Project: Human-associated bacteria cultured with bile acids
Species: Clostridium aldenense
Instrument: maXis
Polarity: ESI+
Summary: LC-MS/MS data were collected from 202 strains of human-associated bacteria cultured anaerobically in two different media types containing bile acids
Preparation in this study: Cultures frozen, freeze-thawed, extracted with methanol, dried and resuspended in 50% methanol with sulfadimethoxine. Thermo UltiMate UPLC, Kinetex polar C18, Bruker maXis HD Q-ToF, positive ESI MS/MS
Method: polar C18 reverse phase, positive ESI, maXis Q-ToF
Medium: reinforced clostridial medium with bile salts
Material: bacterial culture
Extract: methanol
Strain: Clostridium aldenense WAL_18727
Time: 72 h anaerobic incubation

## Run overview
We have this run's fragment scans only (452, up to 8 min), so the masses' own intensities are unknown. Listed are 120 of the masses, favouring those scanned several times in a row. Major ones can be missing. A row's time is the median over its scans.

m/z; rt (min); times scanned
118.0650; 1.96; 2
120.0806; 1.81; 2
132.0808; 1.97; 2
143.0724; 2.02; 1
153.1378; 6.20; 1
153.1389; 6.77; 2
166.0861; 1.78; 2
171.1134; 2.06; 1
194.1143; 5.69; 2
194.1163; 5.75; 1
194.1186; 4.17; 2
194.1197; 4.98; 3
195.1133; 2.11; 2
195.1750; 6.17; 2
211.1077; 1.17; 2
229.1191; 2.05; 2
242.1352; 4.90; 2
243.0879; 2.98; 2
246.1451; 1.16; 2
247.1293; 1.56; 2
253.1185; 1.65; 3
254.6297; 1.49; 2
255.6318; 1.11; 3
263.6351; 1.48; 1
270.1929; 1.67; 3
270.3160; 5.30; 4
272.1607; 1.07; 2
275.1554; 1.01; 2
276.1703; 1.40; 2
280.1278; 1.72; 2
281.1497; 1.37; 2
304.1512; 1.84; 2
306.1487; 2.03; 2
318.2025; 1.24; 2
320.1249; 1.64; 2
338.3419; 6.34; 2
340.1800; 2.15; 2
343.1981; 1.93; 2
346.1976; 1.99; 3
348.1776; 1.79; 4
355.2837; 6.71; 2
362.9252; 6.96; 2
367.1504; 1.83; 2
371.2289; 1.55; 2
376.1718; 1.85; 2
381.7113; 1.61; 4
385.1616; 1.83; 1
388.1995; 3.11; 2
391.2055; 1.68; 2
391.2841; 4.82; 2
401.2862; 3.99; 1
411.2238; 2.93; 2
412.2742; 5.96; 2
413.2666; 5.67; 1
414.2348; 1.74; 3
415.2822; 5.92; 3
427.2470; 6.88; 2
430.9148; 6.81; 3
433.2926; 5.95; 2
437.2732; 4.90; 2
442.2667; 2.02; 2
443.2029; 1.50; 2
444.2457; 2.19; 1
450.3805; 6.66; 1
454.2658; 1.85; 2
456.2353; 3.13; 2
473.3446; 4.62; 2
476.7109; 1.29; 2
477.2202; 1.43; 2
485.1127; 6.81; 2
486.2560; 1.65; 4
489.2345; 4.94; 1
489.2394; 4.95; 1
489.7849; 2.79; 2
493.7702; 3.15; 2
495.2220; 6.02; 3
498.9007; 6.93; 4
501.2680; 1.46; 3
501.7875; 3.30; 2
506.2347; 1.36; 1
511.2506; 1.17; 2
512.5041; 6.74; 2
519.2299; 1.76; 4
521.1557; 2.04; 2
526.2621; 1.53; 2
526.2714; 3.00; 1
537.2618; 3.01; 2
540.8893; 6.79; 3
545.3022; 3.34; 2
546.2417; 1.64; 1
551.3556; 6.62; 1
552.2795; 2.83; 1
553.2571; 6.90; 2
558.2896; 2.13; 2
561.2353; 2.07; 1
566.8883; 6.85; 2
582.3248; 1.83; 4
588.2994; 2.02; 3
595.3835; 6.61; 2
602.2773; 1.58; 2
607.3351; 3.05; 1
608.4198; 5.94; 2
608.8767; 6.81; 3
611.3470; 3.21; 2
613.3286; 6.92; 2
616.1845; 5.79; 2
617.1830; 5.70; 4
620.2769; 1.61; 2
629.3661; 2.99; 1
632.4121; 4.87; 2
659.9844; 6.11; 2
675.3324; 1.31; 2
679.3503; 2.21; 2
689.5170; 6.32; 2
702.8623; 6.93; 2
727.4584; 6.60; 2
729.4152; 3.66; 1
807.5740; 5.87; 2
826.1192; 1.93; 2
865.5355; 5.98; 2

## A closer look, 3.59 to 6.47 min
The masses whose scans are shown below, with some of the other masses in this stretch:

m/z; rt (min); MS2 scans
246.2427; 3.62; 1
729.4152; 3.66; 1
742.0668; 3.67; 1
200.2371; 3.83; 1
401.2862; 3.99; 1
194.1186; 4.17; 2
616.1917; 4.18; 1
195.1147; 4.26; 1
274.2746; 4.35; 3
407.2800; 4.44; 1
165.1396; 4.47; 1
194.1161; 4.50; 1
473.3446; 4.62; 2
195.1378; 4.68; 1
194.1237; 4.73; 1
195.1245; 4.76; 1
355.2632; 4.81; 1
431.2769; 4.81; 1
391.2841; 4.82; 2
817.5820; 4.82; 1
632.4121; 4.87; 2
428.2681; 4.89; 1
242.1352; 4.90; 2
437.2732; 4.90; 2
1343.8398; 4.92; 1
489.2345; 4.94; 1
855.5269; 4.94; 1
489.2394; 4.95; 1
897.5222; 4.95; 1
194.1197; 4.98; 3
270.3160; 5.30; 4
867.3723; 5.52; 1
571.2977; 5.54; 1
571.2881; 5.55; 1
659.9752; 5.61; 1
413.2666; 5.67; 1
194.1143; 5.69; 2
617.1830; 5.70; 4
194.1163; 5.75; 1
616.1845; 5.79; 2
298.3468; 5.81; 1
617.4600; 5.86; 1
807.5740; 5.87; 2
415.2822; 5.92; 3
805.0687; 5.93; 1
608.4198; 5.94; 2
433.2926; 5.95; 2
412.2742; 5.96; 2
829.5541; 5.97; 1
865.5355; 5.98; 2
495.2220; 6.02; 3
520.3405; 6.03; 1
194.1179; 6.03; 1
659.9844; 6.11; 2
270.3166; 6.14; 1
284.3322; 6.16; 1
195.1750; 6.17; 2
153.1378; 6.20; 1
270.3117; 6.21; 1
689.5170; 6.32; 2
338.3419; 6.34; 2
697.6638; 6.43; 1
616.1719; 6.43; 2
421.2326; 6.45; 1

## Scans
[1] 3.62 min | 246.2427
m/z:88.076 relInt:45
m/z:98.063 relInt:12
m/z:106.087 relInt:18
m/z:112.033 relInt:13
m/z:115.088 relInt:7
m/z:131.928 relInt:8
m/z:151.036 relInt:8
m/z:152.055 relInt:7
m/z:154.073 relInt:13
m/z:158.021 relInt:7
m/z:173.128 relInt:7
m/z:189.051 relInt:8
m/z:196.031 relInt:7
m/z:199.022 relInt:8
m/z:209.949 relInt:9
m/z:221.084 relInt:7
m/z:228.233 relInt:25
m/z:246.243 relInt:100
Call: The ion is C14H32NO2+.

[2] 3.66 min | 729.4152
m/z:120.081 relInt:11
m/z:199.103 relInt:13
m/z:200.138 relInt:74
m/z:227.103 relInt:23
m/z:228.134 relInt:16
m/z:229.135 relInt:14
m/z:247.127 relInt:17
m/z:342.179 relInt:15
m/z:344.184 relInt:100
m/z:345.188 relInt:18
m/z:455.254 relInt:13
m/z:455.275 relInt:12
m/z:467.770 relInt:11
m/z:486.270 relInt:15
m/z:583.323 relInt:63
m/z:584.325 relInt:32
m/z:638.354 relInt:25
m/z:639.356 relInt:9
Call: Mass differences fit C3H9NO2 to 638.354. Fragments with one fitting formula: 120.081 C8H10N+.

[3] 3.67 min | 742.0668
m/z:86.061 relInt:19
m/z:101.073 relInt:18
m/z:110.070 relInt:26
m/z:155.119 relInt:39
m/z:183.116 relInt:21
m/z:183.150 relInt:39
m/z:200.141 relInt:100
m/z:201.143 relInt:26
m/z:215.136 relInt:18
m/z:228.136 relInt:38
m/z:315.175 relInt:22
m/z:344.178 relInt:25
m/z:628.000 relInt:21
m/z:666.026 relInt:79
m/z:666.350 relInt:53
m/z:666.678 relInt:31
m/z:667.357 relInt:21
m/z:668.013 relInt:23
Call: Fragments with one fitting formula: 155.119 C8H15N2O+, 110.070 C5H8N3+. Commonly read as 110.070 (histidine immonium), though other structures fit.

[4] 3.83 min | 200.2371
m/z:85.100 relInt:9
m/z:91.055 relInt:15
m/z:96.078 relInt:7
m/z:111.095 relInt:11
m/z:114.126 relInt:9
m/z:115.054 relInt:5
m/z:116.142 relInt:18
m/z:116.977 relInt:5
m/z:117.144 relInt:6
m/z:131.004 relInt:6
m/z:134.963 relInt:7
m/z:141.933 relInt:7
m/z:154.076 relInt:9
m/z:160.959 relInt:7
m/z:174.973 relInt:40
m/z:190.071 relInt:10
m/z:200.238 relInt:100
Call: Tentative composition C13H30N+.

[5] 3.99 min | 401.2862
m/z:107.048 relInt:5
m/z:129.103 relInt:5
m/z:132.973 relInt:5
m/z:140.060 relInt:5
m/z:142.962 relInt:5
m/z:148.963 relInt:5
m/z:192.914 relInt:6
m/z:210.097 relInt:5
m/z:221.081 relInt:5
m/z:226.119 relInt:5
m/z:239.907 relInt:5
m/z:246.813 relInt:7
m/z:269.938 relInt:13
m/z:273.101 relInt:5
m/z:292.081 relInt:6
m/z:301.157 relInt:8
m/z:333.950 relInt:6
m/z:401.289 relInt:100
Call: Fragments with one fitting formula: 129.103 C6H13N2O+.

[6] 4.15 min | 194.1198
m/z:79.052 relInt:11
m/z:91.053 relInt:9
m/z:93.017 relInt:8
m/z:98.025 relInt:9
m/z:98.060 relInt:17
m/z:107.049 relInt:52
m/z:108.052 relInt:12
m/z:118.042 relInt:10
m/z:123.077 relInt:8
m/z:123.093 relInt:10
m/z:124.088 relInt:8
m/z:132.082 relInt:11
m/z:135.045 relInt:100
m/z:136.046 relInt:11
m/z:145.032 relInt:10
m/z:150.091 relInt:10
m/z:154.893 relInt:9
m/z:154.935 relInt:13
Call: Fragments with one fitting formula: 98.060 C5H8NO+, 98.025 C4H4NO2+.

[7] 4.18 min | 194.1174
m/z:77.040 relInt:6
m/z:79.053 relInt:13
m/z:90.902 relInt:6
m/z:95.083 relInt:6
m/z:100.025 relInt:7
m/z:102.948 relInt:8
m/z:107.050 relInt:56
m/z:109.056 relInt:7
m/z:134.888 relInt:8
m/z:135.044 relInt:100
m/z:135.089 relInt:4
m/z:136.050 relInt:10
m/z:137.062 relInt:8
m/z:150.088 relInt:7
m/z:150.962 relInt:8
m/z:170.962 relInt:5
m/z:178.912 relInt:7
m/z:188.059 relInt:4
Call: The ion is C11H16NO2+. A better scan would help confirm this. Confidence 0.97.
Annotated peaks:
- 135.044 = C8H7O2+ (loss of C3H9N)

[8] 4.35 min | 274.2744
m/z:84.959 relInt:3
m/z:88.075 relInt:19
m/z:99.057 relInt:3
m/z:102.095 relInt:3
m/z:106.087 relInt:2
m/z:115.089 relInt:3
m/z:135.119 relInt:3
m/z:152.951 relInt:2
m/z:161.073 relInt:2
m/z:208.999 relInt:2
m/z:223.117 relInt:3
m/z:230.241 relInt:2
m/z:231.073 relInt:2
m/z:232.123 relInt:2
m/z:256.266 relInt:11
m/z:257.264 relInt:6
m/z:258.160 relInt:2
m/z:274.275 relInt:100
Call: Tentative composition C16H36NO2+.

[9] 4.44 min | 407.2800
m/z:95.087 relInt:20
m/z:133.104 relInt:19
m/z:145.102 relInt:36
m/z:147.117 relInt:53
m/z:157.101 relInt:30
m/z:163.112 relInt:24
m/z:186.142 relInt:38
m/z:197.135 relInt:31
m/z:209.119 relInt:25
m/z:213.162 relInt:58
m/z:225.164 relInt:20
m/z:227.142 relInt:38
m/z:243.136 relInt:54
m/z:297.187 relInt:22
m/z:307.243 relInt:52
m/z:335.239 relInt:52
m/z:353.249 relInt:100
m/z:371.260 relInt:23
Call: Ion C24H39O5+, likely [M+H]+ of C24H38O5; structure open.

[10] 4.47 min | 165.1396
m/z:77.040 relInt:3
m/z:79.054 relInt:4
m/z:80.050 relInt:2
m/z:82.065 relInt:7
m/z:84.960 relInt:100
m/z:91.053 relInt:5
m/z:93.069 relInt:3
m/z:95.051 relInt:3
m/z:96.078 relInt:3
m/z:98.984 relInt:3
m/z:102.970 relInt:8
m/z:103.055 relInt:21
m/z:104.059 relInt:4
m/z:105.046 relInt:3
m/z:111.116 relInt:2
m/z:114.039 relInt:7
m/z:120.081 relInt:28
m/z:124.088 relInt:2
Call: Tentative composition C10H17N2+. This spectrum alone may not be enough to confirm it. Much of the strong signal is not assigned to this ion.

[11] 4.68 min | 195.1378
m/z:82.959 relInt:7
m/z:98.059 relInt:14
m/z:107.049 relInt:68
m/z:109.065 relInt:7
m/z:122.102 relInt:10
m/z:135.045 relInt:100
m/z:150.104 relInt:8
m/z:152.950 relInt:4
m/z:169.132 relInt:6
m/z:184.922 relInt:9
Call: Tentative composition C12H19O2+. A better scan would help confirm this. Much of the strong signal is not assigned to this ion.

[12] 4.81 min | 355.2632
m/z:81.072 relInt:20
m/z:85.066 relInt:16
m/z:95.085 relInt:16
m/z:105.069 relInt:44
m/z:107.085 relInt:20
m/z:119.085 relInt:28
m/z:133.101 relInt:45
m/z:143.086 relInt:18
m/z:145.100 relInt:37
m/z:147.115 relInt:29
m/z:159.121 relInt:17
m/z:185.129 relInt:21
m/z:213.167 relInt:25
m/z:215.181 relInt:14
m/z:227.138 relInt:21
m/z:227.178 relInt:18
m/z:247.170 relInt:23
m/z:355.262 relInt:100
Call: The ion is C24H35O2+.

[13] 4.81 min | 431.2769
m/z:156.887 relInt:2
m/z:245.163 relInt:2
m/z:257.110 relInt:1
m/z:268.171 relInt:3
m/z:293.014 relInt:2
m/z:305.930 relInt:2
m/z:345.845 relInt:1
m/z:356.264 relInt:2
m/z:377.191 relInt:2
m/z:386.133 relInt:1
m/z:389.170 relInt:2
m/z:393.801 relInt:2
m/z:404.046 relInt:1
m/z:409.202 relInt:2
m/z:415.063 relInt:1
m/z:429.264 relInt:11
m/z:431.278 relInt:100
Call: The ion is C24H40NaO5+. A better scan would help confirm this.

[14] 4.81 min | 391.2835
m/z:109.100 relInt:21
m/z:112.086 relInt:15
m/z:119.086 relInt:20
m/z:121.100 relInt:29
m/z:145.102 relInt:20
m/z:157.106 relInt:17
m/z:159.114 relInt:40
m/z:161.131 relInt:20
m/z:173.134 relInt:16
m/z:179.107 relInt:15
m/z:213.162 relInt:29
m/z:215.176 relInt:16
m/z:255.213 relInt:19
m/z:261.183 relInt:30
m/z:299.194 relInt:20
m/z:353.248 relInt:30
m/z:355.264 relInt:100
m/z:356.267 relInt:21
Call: The ion is C24H39O4+.

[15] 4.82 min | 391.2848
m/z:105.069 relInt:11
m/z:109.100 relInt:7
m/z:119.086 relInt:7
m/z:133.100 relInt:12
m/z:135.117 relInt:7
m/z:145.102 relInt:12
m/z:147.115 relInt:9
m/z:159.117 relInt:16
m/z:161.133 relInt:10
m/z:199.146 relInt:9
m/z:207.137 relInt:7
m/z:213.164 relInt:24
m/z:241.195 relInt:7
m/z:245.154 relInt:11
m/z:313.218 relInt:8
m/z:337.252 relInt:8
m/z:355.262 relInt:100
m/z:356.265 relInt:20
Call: Level 2: cholic acid | C24H40O5 | [M+H-H2O]+ | CC(CCC(=O)O)C1CCC2C3C(O)CC4CC(O)CCC4(C)C3CC(O)C12C Alternative with the same formula: CC(CCC(=O)O)C1CCC2(O)C3C(O)CC4CC(O)CCC4(C)C3CCC12C. Class: Steroids and steroid derivatives.
Annotated peaks:
- 105.069 = C8H9+
- 109.100 = C8H13+
- 119.086 = C9H11+
- 133.100 = C10H13+
- 135.117 = C10H15+
- 145.102 = C11H13+
- 159.117 = C12H15+
- 161.133 = C12H17+
- 213.164 = C16H21+ (loss of C8H18O4)
- 241.195 = C18H25+ (loss of C6H14O4)
- 245.154 = C16H21O2+ (loss of C8H18O2)
- 337.252 = C24H33O+ (loss of 3 H2O)
- 355.262 = C24H35O2+ (loss of 2 H2O)

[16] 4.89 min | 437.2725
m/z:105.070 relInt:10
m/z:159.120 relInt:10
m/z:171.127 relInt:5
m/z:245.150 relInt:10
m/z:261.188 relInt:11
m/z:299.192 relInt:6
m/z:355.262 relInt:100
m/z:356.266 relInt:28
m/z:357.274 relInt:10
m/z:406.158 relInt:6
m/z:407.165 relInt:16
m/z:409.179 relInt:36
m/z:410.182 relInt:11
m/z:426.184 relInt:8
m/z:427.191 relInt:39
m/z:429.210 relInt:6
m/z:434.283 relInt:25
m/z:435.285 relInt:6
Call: Tentative composition C25H41O4S+. A better scan would help confirm this. Much of the strong signal is not assigned to this ion.

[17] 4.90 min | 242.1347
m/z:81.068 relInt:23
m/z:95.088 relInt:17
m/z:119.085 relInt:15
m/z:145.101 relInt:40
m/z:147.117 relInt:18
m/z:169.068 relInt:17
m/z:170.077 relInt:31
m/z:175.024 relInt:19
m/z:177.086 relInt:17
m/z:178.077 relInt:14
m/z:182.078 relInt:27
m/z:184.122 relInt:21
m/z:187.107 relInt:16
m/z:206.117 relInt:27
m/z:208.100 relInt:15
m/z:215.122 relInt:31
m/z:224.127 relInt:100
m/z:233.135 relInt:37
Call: No confident match or formula.

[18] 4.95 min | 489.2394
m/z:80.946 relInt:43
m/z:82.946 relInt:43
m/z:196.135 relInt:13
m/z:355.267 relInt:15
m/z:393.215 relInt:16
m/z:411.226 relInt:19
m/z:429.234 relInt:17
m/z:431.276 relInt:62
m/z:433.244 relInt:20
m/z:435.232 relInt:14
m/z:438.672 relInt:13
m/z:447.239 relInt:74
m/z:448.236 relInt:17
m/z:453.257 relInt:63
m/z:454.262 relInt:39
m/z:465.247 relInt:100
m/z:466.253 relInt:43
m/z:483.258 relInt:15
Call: Unassigned.

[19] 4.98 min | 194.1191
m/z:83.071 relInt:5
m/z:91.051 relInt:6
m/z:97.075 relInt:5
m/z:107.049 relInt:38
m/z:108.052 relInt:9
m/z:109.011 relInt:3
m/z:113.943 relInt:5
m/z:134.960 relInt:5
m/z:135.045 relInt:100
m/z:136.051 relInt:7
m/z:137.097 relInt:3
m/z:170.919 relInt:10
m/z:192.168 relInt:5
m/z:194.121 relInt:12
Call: Mass differences fit C3H9N to 135.045. Fragments with one fitting formula: 107.049 C7H7O+.

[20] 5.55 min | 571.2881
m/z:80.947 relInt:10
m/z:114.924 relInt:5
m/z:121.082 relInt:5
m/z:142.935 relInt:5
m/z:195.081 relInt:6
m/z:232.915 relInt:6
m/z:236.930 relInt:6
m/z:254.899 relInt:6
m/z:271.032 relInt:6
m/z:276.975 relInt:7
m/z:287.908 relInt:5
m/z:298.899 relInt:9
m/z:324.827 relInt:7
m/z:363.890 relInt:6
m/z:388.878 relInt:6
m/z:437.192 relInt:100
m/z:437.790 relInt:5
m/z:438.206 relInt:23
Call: Tentative composition C32H43O9+. A better scan would help confirm this.

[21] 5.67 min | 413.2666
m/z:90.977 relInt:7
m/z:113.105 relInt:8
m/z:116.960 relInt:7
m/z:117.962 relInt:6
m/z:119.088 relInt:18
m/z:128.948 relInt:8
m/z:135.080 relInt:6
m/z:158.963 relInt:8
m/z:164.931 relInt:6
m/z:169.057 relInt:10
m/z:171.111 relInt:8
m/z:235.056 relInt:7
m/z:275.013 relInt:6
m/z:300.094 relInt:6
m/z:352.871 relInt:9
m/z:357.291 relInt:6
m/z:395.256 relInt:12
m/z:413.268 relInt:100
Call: Tentative composition C24H38NaO4+. A better scan would help confirm this.

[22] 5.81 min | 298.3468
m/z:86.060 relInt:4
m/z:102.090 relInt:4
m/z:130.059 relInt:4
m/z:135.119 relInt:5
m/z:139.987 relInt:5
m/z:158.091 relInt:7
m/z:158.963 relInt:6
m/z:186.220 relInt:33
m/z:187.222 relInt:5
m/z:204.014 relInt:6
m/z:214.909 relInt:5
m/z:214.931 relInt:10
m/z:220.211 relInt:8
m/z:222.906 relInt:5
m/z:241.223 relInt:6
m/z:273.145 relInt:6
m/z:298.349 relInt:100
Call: Tentative composition C20H44N+.

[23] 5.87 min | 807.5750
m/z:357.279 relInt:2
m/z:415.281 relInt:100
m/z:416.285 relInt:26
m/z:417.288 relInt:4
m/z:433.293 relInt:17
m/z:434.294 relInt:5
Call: The ion is C48H80NaO8+. Confidence 1.00. Class: Steroids and steroid derivatives.
Annotated peaks:
- 415.281 = C24H40NaO4+

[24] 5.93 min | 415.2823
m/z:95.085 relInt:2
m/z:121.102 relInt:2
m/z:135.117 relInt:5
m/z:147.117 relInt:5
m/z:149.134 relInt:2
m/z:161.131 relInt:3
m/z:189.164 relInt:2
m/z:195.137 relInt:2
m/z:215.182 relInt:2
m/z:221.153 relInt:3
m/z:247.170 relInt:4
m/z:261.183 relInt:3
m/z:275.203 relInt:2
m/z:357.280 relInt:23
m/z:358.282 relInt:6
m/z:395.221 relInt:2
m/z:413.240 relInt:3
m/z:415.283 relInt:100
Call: [M+Na]+ of C24H40O4. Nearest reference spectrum ChenoDeoxyCholic acid, CC(CCC(=O)O)C1CCC2C3C(O)CC4CC(O)CCC4(C)C3CCC12C; the fit is partial, so an isomer is as likely. The spectrum does not separate it from Deoxycholic acid (CC(CCC(=O)O)C1CCC2C3CCC4CC(O)CCC4(C)C3CC(O)C12C). Class: Steroids and steroid derivatives.
Annotated peaks:
- 95.085 = C7H11+
- 135.117 = C10H15+
- 147.117 = C11H15+
- 161.131 = C12H17+
- 189.164 = C14H21+
- 195.137 = C12H19O2+
- 221.153 = C14H21O2+ (loss of C10H19NaO2)
- 247.170 = C16H23O2+ (loss of C8H17NaO2)
- 261.183 = C15H26NaO2+ (loss of C9H14O2)
- 357.280 = C24H37O2+
- 415.283 = C24H40NaO4+ (precursor)

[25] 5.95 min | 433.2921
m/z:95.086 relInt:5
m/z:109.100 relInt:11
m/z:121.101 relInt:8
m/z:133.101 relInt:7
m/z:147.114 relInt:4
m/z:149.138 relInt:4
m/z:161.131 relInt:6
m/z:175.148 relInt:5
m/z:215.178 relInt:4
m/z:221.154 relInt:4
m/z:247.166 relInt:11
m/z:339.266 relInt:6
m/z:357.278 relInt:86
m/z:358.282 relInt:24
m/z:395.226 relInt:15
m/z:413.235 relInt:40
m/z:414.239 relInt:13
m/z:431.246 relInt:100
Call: The ion is C24H42NaO5+. Another ion of the same compound would help confirm this. Much of the strong signal is not assigned to this ion.

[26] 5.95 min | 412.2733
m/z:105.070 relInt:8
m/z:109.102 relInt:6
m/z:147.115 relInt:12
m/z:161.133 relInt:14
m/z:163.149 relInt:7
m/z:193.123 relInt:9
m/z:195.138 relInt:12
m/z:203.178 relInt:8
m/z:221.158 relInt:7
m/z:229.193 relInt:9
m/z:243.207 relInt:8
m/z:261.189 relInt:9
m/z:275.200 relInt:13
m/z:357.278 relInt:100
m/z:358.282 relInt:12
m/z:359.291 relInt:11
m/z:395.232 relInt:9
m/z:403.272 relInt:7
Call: Fragments with one fitting formula: 161.133 C12H17+, 109.102 C8H13+, 105.070 C8H9+.

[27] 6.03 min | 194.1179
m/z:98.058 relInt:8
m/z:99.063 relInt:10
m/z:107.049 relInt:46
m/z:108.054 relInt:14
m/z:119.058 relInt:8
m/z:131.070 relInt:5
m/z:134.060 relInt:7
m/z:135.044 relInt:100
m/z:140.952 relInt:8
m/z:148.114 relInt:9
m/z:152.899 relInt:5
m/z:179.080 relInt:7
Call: The ion is C11H16NO2+. A better scan would help confirm this. Confidence 0.98.
Ranked candidates:
- (4-carboxyphenyl)methyl-trimethylazanium, C[N+](C)(C)Cc1ccc(C(=O)O)cc1 as [M]+ (13%)
- 2-phenyl-2-(trimethylazaniumyl)acetate, C[N+](C)(C)C(C(=O)[O-])c1ccccc1 as [M+H]+ (3%)
- C[N+](C)(C)CC(=O)c1ccc(O)cc1 as [M]+ (in silico) (3%)
- other (81%)
Annotated peaks:
- 107.049 = C7H7O+ (loss of C4H9NO)
- 134.060 = C8H8NO+ (loss of C3H8O)
- 135.044 = C8H7O2+ (loss of C3H9N)

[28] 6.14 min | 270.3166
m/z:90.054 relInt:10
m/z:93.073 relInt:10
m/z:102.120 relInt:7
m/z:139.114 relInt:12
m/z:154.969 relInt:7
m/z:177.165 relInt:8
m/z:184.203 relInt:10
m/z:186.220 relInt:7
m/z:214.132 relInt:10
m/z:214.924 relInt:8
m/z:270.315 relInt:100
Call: The ion is C18H40N+. A better scan would help confirm this.

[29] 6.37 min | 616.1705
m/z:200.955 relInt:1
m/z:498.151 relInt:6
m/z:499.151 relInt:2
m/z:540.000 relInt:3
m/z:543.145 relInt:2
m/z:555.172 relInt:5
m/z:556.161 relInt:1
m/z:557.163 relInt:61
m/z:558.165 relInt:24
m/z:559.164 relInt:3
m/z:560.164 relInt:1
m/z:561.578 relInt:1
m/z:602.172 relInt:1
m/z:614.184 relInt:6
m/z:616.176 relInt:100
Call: Formula only (level 4): C26H27FN7O8P, [M+H]+.
Annotated peaks:
- 555.172 = C25H28N6O7P+ (loss of CFNO)
- 616.176 = C26H28FN7O8P+ (precursor)

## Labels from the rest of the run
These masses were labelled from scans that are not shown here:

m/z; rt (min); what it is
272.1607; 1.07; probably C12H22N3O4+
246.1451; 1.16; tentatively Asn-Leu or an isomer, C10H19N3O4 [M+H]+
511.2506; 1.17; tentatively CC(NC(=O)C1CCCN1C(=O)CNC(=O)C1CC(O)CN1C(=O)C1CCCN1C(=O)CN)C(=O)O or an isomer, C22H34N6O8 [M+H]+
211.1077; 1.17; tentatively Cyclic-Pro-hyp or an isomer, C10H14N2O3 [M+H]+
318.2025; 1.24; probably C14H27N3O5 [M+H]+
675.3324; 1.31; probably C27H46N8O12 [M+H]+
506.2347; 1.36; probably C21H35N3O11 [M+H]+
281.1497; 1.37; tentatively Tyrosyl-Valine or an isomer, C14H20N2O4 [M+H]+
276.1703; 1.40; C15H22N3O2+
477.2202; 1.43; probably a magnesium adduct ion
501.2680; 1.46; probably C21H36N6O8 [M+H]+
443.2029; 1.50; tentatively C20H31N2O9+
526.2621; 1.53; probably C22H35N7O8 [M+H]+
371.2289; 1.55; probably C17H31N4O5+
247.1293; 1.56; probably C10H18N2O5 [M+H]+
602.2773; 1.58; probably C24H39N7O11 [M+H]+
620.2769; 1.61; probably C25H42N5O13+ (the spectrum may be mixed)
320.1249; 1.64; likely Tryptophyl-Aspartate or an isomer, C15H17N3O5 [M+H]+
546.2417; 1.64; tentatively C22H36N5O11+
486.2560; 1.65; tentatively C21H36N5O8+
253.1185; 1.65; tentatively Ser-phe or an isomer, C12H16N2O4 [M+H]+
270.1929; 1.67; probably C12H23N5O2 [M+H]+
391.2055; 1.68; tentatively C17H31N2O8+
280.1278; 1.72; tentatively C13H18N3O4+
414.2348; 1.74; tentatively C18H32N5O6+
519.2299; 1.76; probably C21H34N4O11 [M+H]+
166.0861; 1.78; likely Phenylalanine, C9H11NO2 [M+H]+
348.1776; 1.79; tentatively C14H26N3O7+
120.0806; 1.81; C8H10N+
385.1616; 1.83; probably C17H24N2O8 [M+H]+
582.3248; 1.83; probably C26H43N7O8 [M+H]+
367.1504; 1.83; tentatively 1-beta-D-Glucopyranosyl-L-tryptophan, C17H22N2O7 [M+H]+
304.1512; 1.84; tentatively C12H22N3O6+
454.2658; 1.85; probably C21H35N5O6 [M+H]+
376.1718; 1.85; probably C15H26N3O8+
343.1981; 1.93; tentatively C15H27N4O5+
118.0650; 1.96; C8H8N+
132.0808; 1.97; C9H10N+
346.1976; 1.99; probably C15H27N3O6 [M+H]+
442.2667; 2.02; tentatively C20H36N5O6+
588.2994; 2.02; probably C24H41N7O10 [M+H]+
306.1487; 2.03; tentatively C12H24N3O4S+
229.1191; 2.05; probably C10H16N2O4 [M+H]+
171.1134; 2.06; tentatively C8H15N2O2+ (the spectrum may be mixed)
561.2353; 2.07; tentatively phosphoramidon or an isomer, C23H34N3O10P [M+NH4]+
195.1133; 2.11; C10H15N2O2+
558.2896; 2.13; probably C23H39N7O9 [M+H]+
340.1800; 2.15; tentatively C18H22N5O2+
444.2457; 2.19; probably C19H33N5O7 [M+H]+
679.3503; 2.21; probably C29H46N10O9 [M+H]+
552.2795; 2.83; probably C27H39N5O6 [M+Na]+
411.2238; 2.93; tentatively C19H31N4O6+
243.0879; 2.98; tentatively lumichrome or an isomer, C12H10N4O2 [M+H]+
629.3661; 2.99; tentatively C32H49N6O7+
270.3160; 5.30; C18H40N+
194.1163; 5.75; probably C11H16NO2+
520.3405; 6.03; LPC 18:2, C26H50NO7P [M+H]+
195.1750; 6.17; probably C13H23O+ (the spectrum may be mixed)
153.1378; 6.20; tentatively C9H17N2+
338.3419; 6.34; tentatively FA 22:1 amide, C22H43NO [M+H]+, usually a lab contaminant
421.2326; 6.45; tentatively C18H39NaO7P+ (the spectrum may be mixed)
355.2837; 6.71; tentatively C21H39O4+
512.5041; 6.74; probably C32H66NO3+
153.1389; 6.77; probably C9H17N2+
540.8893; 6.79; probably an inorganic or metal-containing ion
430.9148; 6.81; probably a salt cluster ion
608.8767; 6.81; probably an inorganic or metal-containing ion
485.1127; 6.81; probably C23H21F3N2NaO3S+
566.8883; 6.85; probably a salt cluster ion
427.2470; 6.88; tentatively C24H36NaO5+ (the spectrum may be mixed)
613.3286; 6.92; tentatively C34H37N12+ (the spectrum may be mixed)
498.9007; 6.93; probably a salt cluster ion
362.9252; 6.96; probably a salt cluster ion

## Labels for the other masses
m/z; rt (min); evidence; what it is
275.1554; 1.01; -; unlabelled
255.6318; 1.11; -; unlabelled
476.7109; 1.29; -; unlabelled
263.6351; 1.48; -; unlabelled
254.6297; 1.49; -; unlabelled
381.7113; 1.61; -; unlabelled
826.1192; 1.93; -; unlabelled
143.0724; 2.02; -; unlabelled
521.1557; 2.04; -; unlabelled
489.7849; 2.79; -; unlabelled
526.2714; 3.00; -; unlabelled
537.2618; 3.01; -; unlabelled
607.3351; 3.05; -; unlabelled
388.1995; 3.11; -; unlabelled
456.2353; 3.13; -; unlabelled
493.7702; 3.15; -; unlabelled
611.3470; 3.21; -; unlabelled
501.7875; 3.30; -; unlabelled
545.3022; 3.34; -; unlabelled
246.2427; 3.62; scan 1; probably C14H32NO2+
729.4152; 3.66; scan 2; unlabelled
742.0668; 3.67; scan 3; unlabelled
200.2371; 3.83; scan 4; tentatively C13H30N+
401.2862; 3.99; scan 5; unlabelled
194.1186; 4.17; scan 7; probably C11H16NO2+
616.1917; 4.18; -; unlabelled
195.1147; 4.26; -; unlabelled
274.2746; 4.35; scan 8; tentatively C16H36NO2+
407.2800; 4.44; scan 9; probably C24H38O5 [M+H]+
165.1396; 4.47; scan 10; tentatively C10H17N2+ (the spectrum may be mixed)
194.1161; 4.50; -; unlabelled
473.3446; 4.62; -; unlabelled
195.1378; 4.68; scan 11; tentatively C12H19O2+ (the spectrum may be mixed)
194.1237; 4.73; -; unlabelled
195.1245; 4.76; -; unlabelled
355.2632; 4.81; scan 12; probably C24H35O2+
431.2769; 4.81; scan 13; probably C24H40NaO5+
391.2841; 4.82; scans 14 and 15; putatively cholic acid or an isomer, C24H40O5 [M+H-H2O]+
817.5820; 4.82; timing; probably [2M+H]+ of the molecule that gives 391.2841 (putatively cholic acid or an isomer)
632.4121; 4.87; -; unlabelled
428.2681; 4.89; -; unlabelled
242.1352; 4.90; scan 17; unlabelled
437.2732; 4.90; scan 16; tentatively C25H41O4S+ (the spectrum may be mixed)
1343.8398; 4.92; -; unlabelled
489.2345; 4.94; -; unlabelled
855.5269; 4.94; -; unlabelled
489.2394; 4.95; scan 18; unlabelled
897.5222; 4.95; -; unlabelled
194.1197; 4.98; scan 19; unlabelled
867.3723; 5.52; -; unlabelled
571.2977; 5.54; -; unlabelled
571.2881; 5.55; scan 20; tentatively C32H43O9+
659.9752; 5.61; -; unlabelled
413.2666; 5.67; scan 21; tentatively C24H38NaO4+
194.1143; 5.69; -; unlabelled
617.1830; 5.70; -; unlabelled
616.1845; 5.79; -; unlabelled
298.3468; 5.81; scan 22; tentatively C20H44N+
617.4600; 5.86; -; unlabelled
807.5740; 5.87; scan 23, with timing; probably [2M+Na]+ of the molecule that gives 415.2822 (tentatively ChenoDeoxyCholic acid or an isomer)
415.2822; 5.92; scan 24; tentatively ChenoDeoxyCholic acid or an isomer, C24H40O4 [M+Na]+
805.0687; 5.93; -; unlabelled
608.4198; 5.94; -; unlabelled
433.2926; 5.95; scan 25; probably C24H42NaO5+ (the spectrum may be mixed)
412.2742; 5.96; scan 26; unlabelled
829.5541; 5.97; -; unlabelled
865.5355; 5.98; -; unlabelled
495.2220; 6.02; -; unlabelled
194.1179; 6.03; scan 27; probably C11H16NO2+
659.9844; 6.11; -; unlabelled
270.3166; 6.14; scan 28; probably C18H40N+
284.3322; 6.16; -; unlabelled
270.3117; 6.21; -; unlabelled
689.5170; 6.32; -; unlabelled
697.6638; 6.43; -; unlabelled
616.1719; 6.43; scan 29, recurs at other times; probably C26H27FN7O8P [M+H]+ (perhaps background, or a peak's tail)
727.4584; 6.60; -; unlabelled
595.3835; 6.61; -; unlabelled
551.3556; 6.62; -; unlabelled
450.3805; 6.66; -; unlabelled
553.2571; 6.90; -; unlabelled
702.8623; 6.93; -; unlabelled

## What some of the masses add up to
- At 4.82 min, 2 masses probably come from one molecule, putatively cholic acid or an isomer (C24H40O5): 391.2841 [M+H-H2O]+ and 817.5820 [2M+H]+.
- At 5.92 min, 2 masses probably come from one molecule, tentatively ChenoDeoxyCholic acid or an isomer (C24H40O4): 415.2822 [M+Na]+ and 807.5740 [2M+Na]+.